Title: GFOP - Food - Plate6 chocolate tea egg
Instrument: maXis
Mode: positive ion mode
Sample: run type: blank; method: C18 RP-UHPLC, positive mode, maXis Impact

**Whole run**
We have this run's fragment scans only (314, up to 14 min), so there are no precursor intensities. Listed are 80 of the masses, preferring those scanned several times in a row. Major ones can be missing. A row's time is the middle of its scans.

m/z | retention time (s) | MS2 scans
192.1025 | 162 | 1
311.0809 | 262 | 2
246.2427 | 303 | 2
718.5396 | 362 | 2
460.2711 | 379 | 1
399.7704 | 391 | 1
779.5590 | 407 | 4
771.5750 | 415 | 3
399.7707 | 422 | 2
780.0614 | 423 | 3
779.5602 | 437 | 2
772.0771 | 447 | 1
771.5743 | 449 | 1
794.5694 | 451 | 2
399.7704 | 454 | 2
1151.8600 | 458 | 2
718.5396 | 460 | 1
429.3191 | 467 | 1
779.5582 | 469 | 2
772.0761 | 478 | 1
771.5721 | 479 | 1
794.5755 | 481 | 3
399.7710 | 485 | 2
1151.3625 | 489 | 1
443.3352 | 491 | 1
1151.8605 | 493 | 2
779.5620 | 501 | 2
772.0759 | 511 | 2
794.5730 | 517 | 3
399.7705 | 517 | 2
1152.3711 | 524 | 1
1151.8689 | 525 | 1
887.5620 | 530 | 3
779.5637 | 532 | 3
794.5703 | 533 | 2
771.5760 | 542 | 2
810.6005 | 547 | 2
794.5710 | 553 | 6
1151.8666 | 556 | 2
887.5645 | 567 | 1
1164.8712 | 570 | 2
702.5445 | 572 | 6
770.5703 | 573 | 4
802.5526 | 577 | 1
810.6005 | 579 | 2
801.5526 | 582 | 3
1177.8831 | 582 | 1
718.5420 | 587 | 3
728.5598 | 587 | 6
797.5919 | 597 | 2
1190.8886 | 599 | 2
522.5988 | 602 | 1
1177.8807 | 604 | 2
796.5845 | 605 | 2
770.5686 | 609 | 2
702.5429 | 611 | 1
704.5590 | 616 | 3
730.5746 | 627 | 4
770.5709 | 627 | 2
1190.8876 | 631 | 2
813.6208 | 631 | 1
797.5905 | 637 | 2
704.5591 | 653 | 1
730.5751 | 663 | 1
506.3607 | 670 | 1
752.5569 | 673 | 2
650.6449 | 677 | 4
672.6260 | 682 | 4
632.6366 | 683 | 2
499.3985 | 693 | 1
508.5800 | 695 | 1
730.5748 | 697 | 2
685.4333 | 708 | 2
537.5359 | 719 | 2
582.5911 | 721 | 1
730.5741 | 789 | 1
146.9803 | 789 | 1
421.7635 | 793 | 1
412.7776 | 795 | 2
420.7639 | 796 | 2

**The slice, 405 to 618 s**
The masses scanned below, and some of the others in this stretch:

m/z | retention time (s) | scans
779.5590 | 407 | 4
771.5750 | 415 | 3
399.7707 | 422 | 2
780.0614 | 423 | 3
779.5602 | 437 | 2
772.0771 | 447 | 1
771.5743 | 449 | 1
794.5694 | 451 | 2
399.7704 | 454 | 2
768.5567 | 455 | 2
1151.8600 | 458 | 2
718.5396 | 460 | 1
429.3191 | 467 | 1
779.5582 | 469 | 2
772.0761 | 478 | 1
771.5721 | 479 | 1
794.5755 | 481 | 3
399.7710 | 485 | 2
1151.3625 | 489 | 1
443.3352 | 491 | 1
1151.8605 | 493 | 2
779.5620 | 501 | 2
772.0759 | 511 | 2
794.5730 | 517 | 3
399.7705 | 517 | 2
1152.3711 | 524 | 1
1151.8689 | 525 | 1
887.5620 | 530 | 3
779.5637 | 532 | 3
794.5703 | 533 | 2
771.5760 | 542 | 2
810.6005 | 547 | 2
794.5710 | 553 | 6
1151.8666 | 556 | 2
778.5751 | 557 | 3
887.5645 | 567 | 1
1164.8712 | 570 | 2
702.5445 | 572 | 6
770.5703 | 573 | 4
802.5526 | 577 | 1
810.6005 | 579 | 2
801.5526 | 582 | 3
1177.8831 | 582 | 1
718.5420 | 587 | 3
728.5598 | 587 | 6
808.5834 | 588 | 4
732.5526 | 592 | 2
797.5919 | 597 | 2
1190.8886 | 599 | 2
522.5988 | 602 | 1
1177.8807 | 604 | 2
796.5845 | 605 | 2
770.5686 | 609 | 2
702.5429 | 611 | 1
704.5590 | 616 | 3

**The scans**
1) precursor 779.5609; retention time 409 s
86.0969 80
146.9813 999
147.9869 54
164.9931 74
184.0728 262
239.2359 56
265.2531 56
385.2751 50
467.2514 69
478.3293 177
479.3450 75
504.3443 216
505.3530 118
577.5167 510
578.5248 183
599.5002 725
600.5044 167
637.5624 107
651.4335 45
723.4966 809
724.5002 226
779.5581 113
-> Precursor loses C4H8 to 723.4966. Fragments with one fitting formula: 86.0969 C5H12N+. No formula scored well. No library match.

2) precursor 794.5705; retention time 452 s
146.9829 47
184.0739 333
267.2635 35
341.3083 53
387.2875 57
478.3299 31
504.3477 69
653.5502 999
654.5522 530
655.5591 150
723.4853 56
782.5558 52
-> The ion is C45H81NO8P+. Confidence 1.00. Class: Glycerophospholipids.

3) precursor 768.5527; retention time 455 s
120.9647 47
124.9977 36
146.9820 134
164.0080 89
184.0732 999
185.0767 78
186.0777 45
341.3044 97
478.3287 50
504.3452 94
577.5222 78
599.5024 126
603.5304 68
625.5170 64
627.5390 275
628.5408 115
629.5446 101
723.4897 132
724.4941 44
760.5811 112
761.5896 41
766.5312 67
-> The ion is C43H79NO8P+. Confidence 0.99.

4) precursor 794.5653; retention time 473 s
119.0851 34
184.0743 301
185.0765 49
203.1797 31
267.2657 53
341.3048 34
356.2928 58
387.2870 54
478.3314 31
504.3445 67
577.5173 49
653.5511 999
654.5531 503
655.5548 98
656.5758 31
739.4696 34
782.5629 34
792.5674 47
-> The ion is C45H81NO8P+. Confidence 1.00.

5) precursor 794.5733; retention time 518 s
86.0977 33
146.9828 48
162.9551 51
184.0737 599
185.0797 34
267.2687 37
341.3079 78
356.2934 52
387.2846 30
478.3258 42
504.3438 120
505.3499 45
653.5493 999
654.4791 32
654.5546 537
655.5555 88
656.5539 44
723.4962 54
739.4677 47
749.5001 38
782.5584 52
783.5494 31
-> Peaks explained: 723.4962 C41H72O8P+, 504.3438 C26H51NO6P+, 356.2934 C24H38NO+. The ion is C45H81NO8P+.

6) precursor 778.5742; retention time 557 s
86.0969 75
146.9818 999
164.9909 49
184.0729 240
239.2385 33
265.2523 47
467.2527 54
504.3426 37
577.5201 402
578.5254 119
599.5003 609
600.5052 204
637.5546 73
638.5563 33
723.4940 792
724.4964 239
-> Best ion formula, uncertain: C45H81NO7P+. This spectrum alone may not be enough to confirm it. Much of the strong signal is not assigned to this ion.

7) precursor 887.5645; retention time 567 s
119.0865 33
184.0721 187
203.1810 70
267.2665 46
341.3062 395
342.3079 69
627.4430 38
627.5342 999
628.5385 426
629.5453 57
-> A weak lead: PI 38:4, C47H83O13P, [M+H]+. This spectrum alone may not be enough to confirm it. Confidence 0.58.

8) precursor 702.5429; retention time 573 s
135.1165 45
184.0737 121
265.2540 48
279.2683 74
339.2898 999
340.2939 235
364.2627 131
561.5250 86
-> The ion is C39H77NO7P+. Confidence 1.00. Class: Glycerophospholipids.

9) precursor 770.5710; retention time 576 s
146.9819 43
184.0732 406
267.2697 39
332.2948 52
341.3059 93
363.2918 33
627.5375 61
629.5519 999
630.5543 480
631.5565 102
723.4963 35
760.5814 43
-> Assigned product ions: 629.5519 C41H73O4+, 341.3059 C21H41O3+, 332.2948 C22H38NO+. The ion is C43H81NO8P+. Confidence 1.00. Class: Glycerophospholipids.

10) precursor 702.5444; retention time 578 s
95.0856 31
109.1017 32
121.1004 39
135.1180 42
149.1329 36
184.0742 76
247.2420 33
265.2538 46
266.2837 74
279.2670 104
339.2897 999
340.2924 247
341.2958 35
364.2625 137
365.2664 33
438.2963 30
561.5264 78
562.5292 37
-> The ion is C39H77NO7P+. Confidence 1.00.

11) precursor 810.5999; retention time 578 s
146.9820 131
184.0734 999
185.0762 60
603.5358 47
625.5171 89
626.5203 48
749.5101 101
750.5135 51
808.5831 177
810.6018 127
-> Ion C46H85NO8P+, likely [M+H]+ of C46H84NO8P; structure open. Confidence 0.94. Class: Glycerophospholipids.

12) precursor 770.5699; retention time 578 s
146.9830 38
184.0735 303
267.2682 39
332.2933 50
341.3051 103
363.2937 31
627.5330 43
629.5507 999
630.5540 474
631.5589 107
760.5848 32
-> The ion is C43H81NO8P+. Confidence 1.00. Class: Glycerophospholipids.

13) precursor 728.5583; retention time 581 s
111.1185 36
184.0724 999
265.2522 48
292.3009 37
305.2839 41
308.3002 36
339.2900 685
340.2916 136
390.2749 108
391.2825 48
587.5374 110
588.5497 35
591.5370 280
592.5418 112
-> The ion is C41H79NO7P+. Confidence 0.99.

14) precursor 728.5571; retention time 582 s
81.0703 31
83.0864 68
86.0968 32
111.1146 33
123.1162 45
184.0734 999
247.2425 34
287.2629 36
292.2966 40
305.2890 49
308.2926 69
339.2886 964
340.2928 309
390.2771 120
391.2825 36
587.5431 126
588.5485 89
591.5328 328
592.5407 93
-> Fragment formulas: 592.5407 C34H75NO4P+, 591.5328 C38H71O4+, 390.2771 C20H41NO4P+, 339.2886 C21H39O3+. The ion is C41H79NO7P+. Confidence 0.99.

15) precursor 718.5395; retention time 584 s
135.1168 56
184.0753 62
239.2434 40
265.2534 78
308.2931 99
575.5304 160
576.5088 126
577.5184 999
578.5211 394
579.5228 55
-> The ion is C39H77NO8P+. Confidence 1.00. Class: Glycerophospholipids.

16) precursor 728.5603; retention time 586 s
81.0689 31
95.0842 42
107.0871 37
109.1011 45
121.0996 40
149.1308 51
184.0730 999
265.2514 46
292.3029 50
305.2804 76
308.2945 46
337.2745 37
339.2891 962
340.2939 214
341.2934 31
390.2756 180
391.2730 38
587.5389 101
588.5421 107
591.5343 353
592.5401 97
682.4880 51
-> Assigned ions: 591.5343 C38H71O4+, 390.2756 C20H41NO4P+, 339.2891 C21H39O3+. The ion is C41H79NO7P+. Confidence 0.99. Class: Glycerophospholipids.

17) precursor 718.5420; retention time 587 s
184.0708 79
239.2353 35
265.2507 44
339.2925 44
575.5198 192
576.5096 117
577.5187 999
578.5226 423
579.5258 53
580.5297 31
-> The ion is C39H77NO8P+. Confidence 0.99. Class: Glycerophospholipids.

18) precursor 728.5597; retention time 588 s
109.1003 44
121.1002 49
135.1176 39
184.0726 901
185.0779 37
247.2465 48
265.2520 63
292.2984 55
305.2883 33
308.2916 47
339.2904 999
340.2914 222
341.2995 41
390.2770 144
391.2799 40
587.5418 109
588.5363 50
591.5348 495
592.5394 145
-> The ion is C41H79NO7P+. Confidence 0.99. Class: Glycerophospholipids.

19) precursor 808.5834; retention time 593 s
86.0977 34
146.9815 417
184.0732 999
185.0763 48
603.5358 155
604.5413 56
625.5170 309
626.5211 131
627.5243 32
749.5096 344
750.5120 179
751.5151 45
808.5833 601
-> The ion is C44H84NNaO8P+. Confidence 0.91. Class: Glycerophospholipids. This ion alone may not settle the call.

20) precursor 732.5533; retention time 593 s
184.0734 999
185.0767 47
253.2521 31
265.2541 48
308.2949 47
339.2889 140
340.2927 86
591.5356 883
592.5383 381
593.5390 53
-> The ion is C40H79NO8P+. Confidence 0.99. Class: Glycerophospholipids.

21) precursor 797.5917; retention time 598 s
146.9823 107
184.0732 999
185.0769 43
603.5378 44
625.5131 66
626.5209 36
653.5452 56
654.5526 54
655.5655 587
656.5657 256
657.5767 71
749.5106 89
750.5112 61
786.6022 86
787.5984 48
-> Best ion formula, uncertain: C45H83NO8P+. What was isolated is the M+1 isotope of that ion. Confidence 0.63.

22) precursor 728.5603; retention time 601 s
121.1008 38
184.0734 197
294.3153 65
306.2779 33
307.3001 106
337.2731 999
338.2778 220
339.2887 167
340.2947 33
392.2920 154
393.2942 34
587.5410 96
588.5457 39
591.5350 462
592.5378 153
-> Fragments: 591.5350 C38H71O4+, 339.2887 C21H39O3+, 337.2731 C21H37O3+. The ion is C41H79NO7P+. Confidence 1.00. Class: Glycerophospholipids.

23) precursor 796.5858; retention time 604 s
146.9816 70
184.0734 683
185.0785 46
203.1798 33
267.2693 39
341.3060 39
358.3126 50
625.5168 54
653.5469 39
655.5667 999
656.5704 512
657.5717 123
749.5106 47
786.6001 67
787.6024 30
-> The ion is C45H83NO8P+. Confidence 0.98. Class: Glycerophospholipids.

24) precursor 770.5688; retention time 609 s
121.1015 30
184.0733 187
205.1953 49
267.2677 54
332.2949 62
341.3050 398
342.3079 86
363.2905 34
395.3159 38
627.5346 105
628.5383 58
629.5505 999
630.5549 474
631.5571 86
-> Assigned product ions: 629.5505 C41H73O4+, 627.5346 C41H71O4+, 341.3050 C21H41O3+, 332.2949 C22H38NO+. The ion is C43H81NO8P+. Confidence 1.00. Class: Glycerophospholipids.

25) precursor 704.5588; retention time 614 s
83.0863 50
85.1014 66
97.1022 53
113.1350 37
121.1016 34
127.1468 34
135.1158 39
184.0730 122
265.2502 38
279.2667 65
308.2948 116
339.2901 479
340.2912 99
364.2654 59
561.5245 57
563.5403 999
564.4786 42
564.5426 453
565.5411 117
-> The ion is C39H79NO7P+. Confidence 0.99. Class: Glycerophospholipids.

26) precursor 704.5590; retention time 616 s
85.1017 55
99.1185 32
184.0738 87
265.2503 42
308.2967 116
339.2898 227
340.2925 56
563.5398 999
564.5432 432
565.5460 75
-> The ion is C39H79NO7P+. Confidence 0.99. Class: Glycerophospholipids.

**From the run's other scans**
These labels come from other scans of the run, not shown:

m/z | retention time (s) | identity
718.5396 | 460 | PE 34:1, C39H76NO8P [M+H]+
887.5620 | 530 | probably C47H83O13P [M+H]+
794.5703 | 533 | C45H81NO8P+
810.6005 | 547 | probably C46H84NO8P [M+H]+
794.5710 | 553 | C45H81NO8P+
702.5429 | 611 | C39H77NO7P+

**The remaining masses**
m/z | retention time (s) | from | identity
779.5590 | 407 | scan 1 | unlabelled
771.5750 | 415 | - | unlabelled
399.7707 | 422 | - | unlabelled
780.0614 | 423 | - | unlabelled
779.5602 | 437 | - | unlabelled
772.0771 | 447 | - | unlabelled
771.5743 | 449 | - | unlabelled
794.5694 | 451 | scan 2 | C45H81NO8P+
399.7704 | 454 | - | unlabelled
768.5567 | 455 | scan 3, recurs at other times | C43H79NO8P+ (perhaps background, or a peak's tail)
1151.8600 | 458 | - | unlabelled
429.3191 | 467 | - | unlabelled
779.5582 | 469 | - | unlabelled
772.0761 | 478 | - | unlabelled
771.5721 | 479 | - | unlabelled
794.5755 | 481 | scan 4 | C45H81NO8P+
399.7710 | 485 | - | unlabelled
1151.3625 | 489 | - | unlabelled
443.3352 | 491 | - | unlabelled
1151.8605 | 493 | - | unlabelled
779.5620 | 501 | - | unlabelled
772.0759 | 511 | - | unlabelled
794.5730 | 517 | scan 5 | probably C45H81NO8P+
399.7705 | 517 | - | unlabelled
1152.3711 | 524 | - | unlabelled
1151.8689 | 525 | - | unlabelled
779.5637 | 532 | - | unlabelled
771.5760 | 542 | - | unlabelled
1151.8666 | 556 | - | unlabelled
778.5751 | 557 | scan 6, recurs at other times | tentatively C45H81NO7P+ (the spectrum may be mixed) (perhaps background, or a peak's tail)
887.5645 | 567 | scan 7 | tentatively PI 38:4, C47H83O13P [M+H]+
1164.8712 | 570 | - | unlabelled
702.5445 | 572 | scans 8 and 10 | C39H77NO7P+
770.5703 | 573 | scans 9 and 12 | C43H81NO8P+
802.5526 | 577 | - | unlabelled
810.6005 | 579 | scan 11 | probably C46H84NO8P [M+H]+
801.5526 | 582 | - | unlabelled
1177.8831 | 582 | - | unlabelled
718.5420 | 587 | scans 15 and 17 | C39H77NO8P+
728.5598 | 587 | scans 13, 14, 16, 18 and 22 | C41H79NO7P+
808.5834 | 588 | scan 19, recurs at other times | probably C44H84NNaO8P+ (perhaps background, or a peak's tail)
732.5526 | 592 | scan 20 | C40H79NO8P+
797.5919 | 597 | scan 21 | perhaps an isotope peak of C45H83NO8P+
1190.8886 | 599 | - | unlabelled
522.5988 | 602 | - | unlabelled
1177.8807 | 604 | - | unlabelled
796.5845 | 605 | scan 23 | C45H83NO8P+
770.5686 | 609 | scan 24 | C43H81NO8P+
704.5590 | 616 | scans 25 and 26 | C39H79NO7P+